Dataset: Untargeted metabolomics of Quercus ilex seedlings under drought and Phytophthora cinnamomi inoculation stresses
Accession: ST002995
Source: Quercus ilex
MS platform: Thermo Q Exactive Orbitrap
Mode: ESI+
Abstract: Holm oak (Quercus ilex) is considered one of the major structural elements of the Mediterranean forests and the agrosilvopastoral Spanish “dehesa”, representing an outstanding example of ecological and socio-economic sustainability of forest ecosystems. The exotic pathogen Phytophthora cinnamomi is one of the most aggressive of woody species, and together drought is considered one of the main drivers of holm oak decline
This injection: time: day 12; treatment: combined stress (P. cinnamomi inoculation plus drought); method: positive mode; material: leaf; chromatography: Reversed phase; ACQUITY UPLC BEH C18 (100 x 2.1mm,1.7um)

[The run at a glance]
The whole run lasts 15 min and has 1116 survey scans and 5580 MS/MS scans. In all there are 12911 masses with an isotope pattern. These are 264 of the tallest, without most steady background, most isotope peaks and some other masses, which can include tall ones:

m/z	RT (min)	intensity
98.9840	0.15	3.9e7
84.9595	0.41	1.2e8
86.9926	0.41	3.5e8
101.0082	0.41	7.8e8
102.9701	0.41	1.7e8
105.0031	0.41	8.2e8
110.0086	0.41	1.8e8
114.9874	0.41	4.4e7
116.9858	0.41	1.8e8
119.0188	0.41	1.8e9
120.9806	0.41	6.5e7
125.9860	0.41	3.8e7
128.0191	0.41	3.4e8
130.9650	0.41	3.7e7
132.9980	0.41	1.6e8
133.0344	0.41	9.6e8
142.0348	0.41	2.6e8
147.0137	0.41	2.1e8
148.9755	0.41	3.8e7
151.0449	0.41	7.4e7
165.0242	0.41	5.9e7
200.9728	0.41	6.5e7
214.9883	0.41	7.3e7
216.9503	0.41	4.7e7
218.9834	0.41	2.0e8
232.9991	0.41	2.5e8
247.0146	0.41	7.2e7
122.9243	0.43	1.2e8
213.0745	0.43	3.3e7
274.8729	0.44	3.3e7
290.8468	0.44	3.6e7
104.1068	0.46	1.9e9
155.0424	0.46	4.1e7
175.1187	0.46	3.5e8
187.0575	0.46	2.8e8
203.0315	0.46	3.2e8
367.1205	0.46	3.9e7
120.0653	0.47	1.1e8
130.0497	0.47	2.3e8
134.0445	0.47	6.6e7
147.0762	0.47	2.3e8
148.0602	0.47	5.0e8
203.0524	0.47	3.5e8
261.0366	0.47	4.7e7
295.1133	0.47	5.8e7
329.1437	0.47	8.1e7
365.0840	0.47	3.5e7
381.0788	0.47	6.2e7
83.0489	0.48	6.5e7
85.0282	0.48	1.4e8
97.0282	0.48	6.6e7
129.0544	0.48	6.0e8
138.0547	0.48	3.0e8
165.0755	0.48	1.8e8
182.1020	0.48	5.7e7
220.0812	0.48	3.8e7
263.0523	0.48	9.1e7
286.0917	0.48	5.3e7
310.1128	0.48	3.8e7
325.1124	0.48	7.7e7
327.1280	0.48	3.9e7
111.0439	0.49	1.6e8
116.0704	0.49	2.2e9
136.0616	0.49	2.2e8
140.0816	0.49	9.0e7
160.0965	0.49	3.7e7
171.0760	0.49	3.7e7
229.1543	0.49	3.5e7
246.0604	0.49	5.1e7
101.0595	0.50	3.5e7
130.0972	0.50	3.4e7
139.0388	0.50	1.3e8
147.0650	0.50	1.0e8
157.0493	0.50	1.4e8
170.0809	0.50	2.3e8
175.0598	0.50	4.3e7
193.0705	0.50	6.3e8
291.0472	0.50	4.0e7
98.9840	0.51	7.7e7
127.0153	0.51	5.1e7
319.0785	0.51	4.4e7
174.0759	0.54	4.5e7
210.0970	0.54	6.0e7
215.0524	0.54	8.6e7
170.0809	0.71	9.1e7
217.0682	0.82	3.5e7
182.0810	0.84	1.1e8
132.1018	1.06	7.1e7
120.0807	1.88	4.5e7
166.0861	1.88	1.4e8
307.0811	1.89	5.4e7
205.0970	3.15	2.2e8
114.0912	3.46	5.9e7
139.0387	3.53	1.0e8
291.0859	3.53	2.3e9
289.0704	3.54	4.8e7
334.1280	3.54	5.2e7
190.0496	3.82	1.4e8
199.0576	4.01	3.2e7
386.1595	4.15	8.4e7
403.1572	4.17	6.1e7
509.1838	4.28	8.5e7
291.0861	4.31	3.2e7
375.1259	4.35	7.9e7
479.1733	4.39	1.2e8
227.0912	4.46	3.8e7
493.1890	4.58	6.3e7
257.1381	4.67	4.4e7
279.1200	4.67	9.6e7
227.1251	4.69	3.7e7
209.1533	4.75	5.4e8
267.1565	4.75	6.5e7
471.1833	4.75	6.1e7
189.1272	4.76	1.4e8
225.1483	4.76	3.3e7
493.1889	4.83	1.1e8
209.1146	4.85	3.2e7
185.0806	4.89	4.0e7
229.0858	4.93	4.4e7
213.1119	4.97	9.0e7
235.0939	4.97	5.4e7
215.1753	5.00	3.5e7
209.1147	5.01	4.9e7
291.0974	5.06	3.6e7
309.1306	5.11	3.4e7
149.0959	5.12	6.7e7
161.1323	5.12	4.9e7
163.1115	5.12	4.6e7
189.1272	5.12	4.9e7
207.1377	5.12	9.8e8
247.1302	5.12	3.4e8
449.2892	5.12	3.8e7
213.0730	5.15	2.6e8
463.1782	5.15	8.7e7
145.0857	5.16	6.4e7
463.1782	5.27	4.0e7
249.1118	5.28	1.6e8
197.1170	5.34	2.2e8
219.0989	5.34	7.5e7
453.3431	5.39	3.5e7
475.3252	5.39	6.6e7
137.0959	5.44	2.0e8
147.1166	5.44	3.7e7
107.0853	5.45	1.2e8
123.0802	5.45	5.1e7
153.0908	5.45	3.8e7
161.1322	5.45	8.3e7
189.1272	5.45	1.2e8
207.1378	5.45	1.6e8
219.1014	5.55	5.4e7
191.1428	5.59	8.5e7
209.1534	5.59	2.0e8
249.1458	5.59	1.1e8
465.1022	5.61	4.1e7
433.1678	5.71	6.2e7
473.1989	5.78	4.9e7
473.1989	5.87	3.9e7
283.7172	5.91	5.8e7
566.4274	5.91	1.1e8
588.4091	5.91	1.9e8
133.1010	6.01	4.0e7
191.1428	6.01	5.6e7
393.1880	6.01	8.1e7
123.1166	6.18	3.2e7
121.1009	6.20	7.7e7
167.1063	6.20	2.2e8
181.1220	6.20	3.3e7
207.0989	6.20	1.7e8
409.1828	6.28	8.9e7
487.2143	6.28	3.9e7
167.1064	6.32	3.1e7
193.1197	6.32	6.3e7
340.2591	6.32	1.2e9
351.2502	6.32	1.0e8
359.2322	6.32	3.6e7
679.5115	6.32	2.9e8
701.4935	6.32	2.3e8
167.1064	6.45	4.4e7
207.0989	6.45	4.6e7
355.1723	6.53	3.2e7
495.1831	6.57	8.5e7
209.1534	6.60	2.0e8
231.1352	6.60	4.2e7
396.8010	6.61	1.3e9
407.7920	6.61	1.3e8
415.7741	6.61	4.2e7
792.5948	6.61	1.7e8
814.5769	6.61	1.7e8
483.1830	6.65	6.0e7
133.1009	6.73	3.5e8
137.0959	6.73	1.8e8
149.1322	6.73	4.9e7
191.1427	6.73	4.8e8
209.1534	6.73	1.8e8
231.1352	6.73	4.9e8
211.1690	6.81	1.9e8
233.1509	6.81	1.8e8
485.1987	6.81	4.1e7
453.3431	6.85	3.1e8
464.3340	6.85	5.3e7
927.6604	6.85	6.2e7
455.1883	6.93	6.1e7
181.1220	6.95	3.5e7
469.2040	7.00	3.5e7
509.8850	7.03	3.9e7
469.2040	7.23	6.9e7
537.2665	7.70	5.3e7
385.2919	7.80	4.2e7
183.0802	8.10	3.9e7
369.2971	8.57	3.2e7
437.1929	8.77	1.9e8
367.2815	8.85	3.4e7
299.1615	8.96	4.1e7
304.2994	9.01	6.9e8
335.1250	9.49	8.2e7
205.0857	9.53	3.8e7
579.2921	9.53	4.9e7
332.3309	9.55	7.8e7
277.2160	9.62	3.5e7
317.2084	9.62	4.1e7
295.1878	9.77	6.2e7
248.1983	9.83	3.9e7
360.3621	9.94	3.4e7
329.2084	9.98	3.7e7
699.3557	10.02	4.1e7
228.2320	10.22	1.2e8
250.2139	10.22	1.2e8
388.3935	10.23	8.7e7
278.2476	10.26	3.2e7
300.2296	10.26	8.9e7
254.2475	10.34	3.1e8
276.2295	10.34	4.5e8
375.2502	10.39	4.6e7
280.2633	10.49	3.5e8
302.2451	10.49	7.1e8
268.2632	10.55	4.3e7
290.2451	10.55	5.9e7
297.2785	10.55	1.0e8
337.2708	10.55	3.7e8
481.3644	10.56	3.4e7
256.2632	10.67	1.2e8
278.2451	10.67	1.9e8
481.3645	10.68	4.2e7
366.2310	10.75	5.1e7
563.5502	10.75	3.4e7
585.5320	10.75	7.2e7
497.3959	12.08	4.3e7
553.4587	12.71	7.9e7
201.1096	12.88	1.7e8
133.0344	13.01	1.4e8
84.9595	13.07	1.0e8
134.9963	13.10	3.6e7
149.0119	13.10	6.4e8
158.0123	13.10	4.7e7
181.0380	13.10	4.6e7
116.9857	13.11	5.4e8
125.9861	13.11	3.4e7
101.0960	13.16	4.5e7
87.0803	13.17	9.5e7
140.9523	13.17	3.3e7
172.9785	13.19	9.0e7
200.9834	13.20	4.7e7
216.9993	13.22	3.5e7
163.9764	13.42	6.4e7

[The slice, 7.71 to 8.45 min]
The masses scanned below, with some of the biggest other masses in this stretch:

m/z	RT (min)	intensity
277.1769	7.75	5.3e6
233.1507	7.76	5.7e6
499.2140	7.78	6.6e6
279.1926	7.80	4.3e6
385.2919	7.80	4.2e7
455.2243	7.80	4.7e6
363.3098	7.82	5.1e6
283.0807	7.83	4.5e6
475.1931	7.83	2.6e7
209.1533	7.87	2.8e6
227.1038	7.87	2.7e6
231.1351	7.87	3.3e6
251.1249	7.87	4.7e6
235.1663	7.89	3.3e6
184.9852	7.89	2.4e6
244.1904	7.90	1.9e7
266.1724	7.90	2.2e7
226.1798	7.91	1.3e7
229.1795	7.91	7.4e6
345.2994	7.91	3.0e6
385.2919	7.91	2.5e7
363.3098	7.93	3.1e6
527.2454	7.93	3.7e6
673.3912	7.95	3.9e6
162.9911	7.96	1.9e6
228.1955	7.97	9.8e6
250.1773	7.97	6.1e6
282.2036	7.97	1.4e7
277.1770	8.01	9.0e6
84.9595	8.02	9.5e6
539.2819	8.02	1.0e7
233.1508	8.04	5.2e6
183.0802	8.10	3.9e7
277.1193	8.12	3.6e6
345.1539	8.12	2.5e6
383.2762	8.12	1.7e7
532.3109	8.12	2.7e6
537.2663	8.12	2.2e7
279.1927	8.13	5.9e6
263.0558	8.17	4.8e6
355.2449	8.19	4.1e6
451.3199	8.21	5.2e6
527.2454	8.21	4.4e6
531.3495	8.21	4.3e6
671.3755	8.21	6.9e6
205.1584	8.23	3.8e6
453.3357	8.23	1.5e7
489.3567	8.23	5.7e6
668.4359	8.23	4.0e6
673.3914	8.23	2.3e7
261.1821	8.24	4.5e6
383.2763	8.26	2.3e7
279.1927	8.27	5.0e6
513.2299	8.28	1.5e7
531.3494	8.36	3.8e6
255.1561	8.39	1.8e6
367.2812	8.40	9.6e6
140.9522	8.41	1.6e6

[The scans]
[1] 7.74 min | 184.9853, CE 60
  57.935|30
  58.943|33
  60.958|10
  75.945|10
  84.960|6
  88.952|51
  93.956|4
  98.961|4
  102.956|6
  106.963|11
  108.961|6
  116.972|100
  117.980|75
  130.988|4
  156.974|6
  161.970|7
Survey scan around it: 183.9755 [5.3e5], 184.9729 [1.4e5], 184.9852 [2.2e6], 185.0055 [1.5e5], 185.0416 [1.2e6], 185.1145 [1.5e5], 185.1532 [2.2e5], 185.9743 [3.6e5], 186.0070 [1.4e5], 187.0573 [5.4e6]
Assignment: Likely inorganic or metal-containing ion. Estimated probability 0.65.

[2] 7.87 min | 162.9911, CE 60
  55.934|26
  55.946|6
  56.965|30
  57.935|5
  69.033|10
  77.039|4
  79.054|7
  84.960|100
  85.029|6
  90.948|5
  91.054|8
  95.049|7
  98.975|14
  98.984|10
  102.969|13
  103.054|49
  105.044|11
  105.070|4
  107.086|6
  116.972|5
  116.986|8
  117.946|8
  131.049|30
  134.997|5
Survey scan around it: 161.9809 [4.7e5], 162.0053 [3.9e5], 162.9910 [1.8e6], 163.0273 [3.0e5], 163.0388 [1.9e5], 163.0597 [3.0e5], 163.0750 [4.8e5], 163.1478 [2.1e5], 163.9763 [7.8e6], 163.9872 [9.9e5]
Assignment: Likely inorganic or metal-containing ion. This scan alone may not settle the call. Estimated probability 0.78. The spectrum may be mixed.

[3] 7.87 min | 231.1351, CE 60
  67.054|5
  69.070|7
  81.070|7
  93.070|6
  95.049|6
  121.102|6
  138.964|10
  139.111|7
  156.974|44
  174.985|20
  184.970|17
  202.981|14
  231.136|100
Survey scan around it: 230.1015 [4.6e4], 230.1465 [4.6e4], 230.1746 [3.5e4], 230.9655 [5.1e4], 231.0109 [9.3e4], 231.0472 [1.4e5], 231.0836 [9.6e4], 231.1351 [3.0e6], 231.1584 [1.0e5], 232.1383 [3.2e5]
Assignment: Ion formula C13H20NaO2+; adduct and structure open. Another ion of the same compound would help confirm this. Some main peaks are unassigned, so the spectrum may be mixed.

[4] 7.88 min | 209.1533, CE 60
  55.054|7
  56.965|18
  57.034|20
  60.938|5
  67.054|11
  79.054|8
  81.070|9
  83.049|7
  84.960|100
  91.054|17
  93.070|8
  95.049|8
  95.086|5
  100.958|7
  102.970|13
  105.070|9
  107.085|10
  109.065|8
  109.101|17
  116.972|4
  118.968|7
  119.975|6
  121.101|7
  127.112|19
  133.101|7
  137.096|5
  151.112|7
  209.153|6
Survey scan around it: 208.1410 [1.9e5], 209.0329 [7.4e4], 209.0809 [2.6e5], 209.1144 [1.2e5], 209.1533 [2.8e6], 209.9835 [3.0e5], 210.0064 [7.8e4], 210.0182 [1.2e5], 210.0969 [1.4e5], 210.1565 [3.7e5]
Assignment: Ion formula C13H21O2+; adduct and structure open. Some main peaks are unassigned, so the spectrum may be mixed.

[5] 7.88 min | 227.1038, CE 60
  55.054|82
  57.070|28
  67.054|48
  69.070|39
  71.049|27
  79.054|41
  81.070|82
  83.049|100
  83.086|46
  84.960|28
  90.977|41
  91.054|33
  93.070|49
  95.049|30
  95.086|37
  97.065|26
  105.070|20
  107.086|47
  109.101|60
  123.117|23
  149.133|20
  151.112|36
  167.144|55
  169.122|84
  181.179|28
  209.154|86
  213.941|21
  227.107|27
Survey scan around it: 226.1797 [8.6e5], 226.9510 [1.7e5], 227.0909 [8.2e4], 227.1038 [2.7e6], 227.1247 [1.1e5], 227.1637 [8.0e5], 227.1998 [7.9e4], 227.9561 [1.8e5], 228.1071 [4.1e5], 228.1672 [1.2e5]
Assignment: Small ions: 123.117 C9H15+, 109.101 C8H13+, 105.070 C8H9+, 97.065 C6H9O+, 95.086 C7H11+, 95.049 C6H7O+, 93.070 C7H9+, 91.054 C7H7+, 83.086 C6H11+, 83.049 C5H7O+, 81.070 C6H9+, 79.054 C6H7+, 71.049 C4H7O+, 69.070 C5H9+, 67.054 C5H7+, 57.070 C4H9+, 55.054 C4H7+.

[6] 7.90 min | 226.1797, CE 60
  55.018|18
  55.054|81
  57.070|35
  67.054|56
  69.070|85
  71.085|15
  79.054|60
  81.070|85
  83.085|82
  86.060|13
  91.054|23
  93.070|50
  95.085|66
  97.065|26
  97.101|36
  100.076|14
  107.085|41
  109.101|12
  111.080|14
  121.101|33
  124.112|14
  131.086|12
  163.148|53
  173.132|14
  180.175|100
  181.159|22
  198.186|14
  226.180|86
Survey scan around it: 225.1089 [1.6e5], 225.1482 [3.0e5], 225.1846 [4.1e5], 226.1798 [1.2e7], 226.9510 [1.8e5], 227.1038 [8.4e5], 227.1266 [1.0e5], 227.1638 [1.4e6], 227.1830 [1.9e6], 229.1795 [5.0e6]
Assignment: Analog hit: FA 13:1;O2 | [M+H-H2O]+ | delta -0.9840 | +HN -O. Ion formula C13H24NO2+. Suggests O replaced by NH (such as acid to amide). The link is tentative.
Peak assignments: m/z 55.018 C3H3O+; m/z 55.054 C4H7+; m/z 57.070 C4H9+; m/z 67.054 C5H7+; m/z 69.070 C5H9+; m/z 71.085 C5H11+; m/z 79.054 C6H7+; m/z 81.070 C6H9+; m/z 83.085 C6H11+; m/z 93.070 C7H9+; m/z 95.085 C7H11+; m/z 97.065 C6H9O+; m/z 97.101 C7H13+; m/z 100.076 C5H10NO+; m/z 107.085 C8H11+; m/z 109.101 C8H13+; m/z 111.080 C7H11O+; m/z 121.101 C9H13+; m/z 124.112 C8H14N+; m/z 163.148 C12H19+ loss of CH5NO2; m/z 180.175 C12H22N+ loss of CH2O2; m/z 181.159 C12H21O+ loss of CH3NO; m/z 226.180 C13H24NO2+ precursor

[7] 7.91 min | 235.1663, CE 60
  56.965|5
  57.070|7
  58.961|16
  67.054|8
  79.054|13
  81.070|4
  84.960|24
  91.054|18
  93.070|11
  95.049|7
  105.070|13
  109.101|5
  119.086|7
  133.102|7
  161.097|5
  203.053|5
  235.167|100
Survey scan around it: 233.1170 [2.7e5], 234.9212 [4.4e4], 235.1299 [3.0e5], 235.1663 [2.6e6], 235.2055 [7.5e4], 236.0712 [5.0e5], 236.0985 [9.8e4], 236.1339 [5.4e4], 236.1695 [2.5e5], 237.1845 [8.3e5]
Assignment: Small ions: 109.101 C8H13+, 81.070 C6H9+, 67.054 C5H7+, 57.070 C4H9+.

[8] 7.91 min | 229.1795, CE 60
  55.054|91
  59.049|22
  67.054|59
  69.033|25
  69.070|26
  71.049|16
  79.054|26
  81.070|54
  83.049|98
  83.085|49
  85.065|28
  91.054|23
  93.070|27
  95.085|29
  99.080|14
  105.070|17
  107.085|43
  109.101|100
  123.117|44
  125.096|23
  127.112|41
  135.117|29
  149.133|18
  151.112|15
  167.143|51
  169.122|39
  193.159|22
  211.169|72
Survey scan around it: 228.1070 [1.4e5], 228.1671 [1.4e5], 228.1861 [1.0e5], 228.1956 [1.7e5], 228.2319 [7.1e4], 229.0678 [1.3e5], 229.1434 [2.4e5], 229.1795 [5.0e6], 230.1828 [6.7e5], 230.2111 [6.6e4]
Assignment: Ion formula C13H25O3+; adduct and structure open. Estimated probability 0.98.
Peak assignments: m/z 55.054 C4H7+; m/z 59.049 C3H7O+; m/z 67.054 C5H7+; m/z 69.033 C4H5O+; m/z 69.070 C5H9+; m/z 71.049 C4H7O+; m/z 79.054 C6H7+; m/z 81.070 C6H9+; m/z 83.049 C5H7O+; m/z 83.085 C6H11+; m/z 85.065 C5H9O+; m/z 91.054 C7H7+; m/z 93.070 C7H9+; m/z 95.085 C7H11+; m/z 99.080 C6H11O+; m/z 105.070 C8H9+; m/z 107.085 C8H11+; m/z 109.101 C8H13+; m/z 123.117 C9H15+; m/z 125.096 C8H13O+; m/z 127.112 C8H15O+; m/z 135.117 C10H15+; m/z 149.133 C11H17+; m/z 151.112 C10H15O+; m/z 167.143 C11H19O+ loss of C2H6O2; m/z 169.122 C10H17O2+ loss of C3H8O; m/z 193.159 C13H21O+ loss of 2 H2O; m/z 211.169 C13H23O2+ loss of H2O

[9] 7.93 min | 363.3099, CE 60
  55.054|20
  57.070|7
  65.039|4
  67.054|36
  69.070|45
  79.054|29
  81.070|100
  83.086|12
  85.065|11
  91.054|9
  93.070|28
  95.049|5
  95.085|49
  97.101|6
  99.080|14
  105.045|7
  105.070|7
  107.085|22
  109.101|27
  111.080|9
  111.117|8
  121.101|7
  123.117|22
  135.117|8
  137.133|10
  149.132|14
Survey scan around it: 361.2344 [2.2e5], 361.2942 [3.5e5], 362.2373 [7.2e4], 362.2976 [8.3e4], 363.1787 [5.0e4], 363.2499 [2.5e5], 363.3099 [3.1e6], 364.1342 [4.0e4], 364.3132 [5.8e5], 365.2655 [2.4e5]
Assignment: C20H43O5+; most likely C20H42O5 as [M+H]+. No structure assigned. Estimated probability 0.94.
Peak assignments: m/z 55.054 C4H7+; m/z 57.070 C4H9+; m/z 65.039 C5H5+; m/z 67.054 C5H7+; m/z 69.070 C5H9+; m/z 79.054 C6H7+; m/z 81.070 C6H9+; m/z 83.086 C6H11+; m/z 85.065 C5H9O+; m/z 91.054 C7H7+; m/z 93.070 C7H9+; m/z 95.049 C6H7O+; m/z 95.085 C7H11+; m/z 97.101 C7H13+; m/z 99.080 C6H11O+; m/z 105.070 C8H9+; m/z 107.085 C8H11+; m/z 109.101 C8H13+; m/z 111.080 C7H11O+; m/z 111.117 C8H15+; m/z 121.101 C9H13+; m/z 123.117 C9H15+; m/z 135.117 C10H15+; m/z 137.133 C10H17+; m/z 149.132 C11H17+

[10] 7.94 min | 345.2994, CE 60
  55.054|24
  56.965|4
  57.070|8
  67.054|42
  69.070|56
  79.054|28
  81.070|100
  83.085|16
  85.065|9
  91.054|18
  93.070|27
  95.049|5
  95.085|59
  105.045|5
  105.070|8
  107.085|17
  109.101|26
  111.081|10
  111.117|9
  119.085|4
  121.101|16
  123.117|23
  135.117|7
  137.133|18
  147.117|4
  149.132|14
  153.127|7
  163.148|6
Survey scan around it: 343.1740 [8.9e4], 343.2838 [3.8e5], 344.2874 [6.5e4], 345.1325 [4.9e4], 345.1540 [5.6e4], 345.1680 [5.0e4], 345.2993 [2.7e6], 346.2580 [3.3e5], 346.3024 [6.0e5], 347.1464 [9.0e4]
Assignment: Elutes with scan 9, and together they fit one molecule, C20H42O5, as [M+H]+ there and [M+H-H2O]+ here. The ion is then C20H41O4+.
Peak assignments: m/z 55.054 C4H7+; m/z 57.070 C4H9+; m/z 67.054 C5H7+; m/z 69.070 C5H9+; m/z 79.054 C6H7+; m/z 81.070 C6H9+; m/z 83.085 C6H11+; m/z 85.065 C5H9O+; m/z 91.054 C7H7+; m/z 93.070 C7H9+; m/z 95.085 C7H11+; m/z 105.070 C8H9+; m/z 107.085 C8H11+; m/z 109.101 C8H13+; m/z 111.081 C7H11O+; m/z 111.117 C8H15+; m/z 119.085 C9H11+; m/z 121.101 C9H13+; m/z 123.117 C9H15+; m/z 135.117 C10H15+; m/z 137.133 C10H17+; m/z 147.117 C11H15+; m/z 149.132 C11H17+; m/z 153.127 C10H17O+

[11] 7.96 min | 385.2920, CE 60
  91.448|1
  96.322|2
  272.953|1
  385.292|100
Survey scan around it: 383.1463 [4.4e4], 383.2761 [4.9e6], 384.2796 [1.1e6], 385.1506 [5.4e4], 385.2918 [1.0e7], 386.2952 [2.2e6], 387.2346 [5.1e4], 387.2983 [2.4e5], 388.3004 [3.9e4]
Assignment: Ion formula C20H42NaO5+; adduct and structure open. Another ion of the same compound would help confirm this.

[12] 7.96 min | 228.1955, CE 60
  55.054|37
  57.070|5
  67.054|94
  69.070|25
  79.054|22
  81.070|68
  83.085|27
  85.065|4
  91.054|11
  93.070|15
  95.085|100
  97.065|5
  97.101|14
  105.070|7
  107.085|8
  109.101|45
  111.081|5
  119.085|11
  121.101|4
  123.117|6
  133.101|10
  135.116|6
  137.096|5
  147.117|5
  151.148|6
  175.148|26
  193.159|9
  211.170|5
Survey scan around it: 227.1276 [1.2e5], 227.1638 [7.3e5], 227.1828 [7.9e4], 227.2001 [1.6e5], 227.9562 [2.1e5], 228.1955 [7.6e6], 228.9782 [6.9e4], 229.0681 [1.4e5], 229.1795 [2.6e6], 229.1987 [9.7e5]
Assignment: Ion formula C13H26NO2+; adduct and structure open. Estimated probability 1.00.
Peak assignments: m/z 55.054 C4H7+; m/z 57.070 C4H9+; m/z 67.054 C5H7+; m/z 69.070 C5H9+; m/z 79.054 C6H7+; m/z 81.070 C6H9+; m/z 83.085 C6H11+; m/z 85.065 C5H9O+; m/z 91.054 C7H7+; m/z 93.070 C7H9+; m/z 95.085 C7H11+; m/z 97.065 C6H9O+; m/z 97.101 C7H13+; m/z 105.070 C8H9+; m/z 107.085 C8H11+; m/z 109.101 C8H13+; m/z 111.081 C7H11O+; m/z 119.085 C9H11+; m/z 121.101 C9H13+; m/z 123.117 C9H15+; m/z 133.101 C10H13+; m/z 135.116 C10H15+; m/z 147.117 C11H15+; m/z 151.148 C11H19+ loss of C2H7NO2; m/z 175.148 C13H19+ loss of 2 H2O + NH3; m/z 193.159 C13H21O+ loss of H2O + NH3; m/z 211.170 C13H23O2+ loss of NH3

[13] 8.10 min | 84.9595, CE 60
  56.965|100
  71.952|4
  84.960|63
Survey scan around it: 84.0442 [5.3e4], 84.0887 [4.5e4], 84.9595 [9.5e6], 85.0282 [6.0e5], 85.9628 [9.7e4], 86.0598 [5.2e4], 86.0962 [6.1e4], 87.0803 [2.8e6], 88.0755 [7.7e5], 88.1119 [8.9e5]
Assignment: Likely inorganic or metal-containing ion. Estimated probability 0.80.

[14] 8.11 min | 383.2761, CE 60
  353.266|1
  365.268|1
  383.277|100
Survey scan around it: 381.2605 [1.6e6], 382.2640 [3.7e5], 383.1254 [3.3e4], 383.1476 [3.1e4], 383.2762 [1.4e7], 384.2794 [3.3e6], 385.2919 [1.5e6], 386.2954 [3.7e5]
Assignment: Ion formula probably C20H40NaO5+.

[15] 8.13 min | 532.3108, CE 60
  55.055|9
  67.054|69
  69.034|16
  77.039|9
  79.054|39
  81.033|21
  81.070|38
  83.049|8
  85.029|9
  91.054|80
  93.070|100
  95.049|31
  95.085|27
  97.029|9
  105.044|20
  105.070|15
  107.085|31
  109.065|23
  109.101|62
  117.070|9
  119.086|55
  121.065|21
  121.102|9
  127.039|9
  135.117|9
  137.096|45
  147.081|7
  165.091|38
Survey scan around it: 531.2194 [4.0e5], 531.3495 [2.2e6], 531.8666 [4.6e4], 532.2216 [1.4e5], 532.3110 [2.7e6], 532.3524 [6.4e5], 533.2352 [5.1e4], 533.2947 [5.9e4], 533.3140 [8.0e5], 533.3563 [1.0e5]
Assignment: Ion formula probably C26H46NO10+. Estimated probability 0.55.
Peak assignments: m/z 55.055 C4H7+; m/z 67.054 C5H7+; m/z 69.034 C4H5O+; m/z 77.039 C6H5+; m/z 79.054 C6H7+; m/z 81.033 C5H5O+; m/z 81.070 C6H9+; m/z 83.049 C5H7O+; m/z 85.029 C4H5O2+; m/z 91.054 C7H7+; m/z 93.070 C7H9+; m/z 95.049 C6H7O+; m/z 95.085 C7H11+; m/z 97.029 C5H5O2+; m/z 105.070 C8H9+; m/z 107.085 C8H11+; m/z 109.065 C7H9O+; m/z 109.101 C8H13+; m/z 117.070 C9H9+; m/z 119.086 C9H11+; m/z 121.065 C8H9O+; m/z 121.102 C9H13+; m/z 127.039 C6H7O3+; m/z 135.117 C10H15+; m/z 137.096 C9H13O+; m/z 147.081 C10H11O+; m/z 165.091 C10H13O2+

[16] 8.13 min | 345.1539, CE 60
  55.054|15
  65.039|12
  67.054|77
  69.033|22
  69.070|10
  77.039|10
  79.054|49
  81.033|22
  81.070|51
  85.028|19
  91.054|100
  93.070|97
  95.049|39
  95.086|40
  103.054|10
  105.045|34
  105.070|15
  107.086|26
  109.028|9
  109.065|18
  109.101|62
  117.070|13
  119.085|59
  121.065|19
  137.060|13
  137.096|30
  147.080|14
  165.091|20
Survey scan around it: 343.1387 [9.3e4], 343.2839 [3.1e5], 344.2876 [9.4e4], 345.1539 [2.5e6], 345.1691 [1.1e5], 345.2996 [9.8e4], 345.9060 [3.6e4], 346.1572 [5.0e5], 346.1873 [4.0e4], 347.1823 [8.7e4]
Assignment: Ion formula probably C16H25O8+. Estimated probability 0.89.
Peak assignments: m/z 55.054 C4H7+; m/z 65.039 C5H5+; m/z 67.054 C5H7+; m/z 69.033 C4H5O+; m/z 69.070 C5H9+; m/z 77.039 C6H5+; m/z 79.054 C6H7+; m/z 81.033 C5H5O+; m/z 81.070 C6H9+; m/z 85.028 C4H5O2+; m/z 91.054 C7H7+; m/z 93.070 C7H9+; m/z 95.049 C6H7O+; m/z 95.086 C7H11+; m/z 103.054 C8H7+; m/z 105.070 C8H9+; m/z 107.086 C8H11+; m/z 109.028 C6H5O2+; m/z 109.065 C7H9O+; m/z 109.101 C8H13+; m/z 117.070 C9H9+; m/z 119.085 C9H11+; m/z 121.065 C8H9O+; m/z 137.060 C8H9O2+; m/z 137.096 C9H13O+; m/z 147.080 C10H11O+; m/z 165.091 C10H13O2+

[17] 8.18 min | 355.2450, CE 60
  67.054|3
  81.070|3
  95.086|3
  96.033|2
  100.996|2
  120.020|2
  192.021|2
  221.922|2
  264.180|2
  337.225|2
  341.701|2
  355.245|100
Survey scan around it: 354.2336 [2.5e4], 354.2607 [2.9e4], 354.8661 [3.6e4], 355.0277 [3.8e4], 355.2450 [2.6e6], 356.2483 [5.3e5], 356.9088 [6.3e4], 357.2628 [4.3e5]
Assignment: Ion formula C18H36NaO5+; adduct and structure open. Another ion of the same compound would help confirm this.

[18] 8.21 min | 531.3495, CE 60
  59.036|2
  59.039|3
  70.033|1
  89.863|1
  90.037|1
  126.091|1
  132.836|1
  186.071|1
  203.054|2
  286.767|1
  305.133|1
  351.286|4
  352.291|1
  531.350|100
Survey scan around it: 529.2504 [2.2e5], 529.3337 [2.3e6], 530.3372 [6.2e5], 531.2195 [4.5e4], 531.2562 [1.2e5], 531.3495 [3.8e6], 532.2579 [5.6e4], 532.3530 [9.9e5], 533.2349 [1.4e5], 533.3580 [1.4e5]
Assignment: Neutral losses: C6H12O6 to 351.286. Small ions: 126.091 C7H12NO+.

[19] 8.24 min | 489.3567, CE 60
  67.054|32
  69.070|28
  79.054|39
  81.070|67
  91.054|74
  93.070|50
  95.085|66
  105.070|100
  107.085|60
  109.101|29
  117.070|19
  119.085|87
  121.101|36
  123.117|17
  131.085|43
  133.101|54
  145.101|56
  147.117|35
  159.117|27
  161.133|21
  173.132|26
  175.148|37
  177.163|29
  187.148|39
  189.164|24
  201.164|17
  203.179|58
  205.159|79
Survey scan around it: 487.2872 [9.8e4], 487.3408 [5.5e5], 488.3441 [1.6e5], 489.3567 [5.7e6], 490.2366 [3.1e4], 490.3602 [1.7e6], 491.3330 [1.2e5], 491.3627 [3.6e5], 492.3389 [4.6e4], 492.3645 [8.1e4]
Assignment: C30H49O5+; most likely C30H48O5 as [M+H]+. No structure assigned. Estimated probability 0.96. Likely class: Prenol lipids.
Peak assignments: m/z 67.054 C5H7+; m/z 69.070 C5H9+; m/z 79.054 C6H7+; m/z 81.070 C6H9+; m/z 91.054 C7H7+; m/z 93.070 C7H9+; m/z 95.085 C7H11+; m/z 105.070 C8H9+; m/z 107.085 C8H11+; m/z 109.101 C8H13+; m/z 117.070 C9H9+; m/z 119.085 C9H11+; m/z 121.101 C9H13+; m/z 123.117 C9H15+; m/z 131.085 C10H11+; m/z 133.101 C10H13+; m/z 145.101 C11H13+; m/z 147.117 C11H15+; m/z 159.117 C12H15+; m/z 161.133 C12H17+; m/z 173.132 C13H17+; m/z 175.148 C13H19+; m/z 177.163 C13H21+; m/z 187.148 C14H19+; m/z 189.164 C14H21+; m/z 201.164 C15H21+; m/z 203.179 C15H23+; m/z 205.159 C14H21O+
Candidates for C30H48O5 [M+H]+, with the chance of each: euscaphic acid, CC1CCC2(C(=O)O)CCC3(C)C(=CCC4C5(C)CC(O)C(O)C(C)(C)C5CCC43C)C2C1(C)O (0.11); Asiatic Acid, CC1CCC2(C(=O)O)CCC3(C)C(=CCC4C5(C)CC(O)C(O)C(C)(CO)C5CCC43C)C2C1C (0.09); CC1CC(C(=O)O)C2CCC3(C)C(=CCC4C5(C)CC(O)C(O)C(C)(CO)C5CCC43C)C2C1C (0.05); CC1CCC2(C(=O)O)CCC3(C)C(=CCC4C5(C)CCC(O)(O)C(C)(CO)C5CCC43C)C2C1C (0.03); arjunic acid, CC1(C)CCC2(C(=O)O)CCC3(C)C(=CCC4C5(C)CC(O)C(O)C(C)(C)C5CCC43C)C2C1O (0.03); something else (0.69)

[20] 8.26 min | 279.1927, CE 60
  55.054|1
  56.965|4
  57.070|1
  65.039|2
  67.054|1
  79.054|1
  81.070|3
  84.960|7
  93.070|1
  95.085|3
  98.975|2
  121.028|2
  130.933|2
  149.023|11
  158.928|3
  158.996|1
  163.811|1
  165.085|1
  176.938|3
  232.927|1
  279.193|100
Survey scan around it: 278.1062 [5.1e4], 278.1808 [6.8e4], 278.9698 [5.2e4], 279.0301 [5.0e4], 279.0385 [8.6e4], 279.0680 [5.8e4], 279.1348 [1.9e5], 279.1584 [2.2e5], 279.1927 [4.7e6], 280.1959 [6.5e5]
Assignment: Small ions: 95.085 C7H11+, 81.070 C6H9+, 79.054 C6H7+, 67.054 C5H7+, 65.039 C5H5+, 57.070 C4H9+, 55.054 C4H7+.

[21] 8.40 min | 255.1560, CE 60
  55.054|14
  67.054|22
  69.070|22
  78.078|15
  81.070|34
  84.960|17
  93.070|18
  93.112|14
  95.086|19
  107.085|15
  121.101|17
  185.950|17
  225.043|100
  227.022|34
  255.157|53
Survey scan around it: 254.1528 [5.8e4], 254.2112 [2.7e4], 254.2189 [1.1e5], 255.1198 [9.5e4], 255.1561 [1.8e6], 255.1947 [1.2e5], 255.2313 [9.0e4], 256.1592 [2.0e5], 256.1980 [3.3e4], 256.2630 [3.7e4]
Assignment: Likely siloxane background ion. Estimated probability 0.95.

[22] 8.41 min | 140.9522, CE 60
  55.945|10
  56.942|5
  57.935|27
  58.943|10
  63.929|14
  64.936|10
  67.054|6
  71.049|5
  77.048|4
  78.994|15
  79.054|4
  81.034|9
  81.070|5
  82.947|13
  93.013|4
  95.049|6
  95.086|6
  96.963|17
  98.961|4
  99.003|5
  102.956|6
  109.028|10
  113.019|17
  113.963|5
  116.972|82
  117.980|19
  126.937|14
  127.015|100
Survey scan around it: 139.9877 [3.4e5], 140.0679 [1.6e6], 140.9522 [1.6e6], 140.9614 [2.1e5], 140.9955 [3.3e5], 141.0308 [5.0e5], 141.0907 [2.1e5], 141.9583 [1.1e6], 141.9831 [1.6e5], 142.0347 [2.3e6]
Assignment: Not annotated. The spectrum may be mixed.

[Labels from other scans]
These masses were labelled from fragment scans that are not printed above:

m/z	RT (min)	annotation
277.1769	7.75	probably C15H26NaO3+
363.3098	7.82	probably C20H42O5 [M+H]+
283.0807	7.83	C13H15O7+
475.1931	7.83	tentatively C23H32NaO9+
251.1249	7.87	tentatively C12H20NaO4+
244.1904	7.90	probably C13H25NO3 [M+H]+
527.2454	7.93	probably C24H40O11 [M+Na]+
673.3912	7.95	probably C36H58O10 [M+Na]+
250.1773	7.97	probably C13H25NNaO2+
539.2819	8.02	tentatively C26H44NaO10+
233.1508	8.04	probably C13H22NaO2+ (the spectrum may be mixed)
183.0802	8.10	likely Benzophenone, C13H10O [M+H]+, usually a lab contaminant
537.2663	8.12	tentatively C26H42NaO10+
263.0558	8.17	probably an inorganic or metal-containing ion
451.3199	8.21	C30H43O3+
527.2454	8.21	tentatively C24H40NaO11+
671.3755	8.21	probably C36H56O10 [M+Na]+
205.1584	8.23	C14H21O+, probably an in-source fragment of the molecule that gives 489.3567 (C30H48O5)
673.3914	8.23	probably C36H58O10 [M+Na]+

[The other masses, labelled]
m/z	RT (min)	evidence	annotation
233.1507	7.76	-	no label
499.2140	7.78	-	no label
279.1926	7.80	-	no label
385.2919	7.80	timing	probably [M+Na]+ of the molecule that gives 363.3098 (C20H42O5)
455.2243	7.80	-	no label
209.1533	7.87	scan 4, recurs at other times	probably C13H21O2+ (the spectrum may be mixed) (perhaps background, or a peak's tail)
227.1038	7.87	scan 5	no label
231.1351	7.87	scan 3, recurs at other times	probably C13H20NaO2+ (the spectrum may be mixed) (perhaps background, or a peak's tail)
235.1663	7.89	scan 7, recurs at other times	no label (perhaps background, or a peak's tail)
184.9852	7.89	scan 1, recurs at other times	probably an inorganic or metal-containing ion (perhaps background, or a peak's tail)
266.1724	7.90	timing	probably [M+Na]+ of the molecule that gives 244.1904 (C13H25NO3)
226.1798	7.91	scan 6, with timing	probably [M+H-H2O]+ of the molecule that gives 244.1904 (C13H25NO3)
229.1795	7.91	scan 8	C13H25O3+
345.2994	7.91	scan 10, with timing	probably [M+H-H2O]+ of the molecule that gives 363.3098 (C20H42O5)
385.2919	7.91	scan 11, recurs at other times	probably C20H42NaO5+ (perhaps background, or a peak's tail)
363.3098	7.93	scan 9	probably C20H42O5 [M+H]+
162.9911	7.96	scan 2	probably an inorganic or metal-containing ion
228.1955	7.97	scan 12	C13H26NO2+
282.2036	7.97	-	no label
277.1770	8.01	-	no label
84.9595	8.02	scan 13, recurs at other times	probably an inorganic or metal-containing ion (perhaps background, or a peak's tail)
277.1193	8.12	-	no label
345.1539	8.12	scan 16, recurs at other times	tentatively C16H25O8+ (perhaps background, or a peak's tail)
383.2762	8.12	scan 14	tentatively C20H40NaO5+
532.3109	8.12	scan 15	tentatively C26H46NO10+
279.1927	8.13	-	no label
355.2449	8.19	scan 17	probably C18H36NaO5+
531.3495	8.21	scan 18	no label
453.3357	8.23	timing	probably [M+H-2H2O]+ of the molecule that gives 489.3567 (C30H48O5)
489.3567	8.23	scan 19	probably C30H48O5 [M+H]+
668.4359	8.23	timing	probably [M+NH4]+ of the molecule that gives 673.3914 (C36H58O10)
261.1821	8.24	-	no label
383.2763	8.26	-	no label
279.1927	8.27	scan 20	no label
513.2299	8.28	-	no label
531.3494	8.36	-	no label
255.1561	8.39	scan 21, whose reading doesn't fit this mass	no label
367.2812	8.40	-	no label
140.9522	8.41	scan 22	no label

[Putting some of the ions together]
- At 7.82 min, 2 masses probably come from one molecule, C20H42O5: 363.3098 [M+H]+ and 385.2919 [M+Na]+.
- At 7.90 min, 3 masses probably come from one molecule, C13H25NO3: 244.1904 [M+H]+, 266.1724 [M+Na]+ and 226.1798 [M+H-H2O]+.
- At 7.93 min, 2 masses probably come from one molecule, C20H42O5: 363.3098 [M+H]+ and 345.2994 [M+H-H2O]+.
- At 8.23 min, 3 masses probably come from one molecule, C30H48O5: 489.3567 [M+H]+, 453.3357 [M+H-2H2O]+ and 205.1584 fragment.
- At 8.23 min, 2 masses probably come from one molecule, C36H58O10: 673.3914 [M+Na]+ and 668.4359 [M+NH4]+.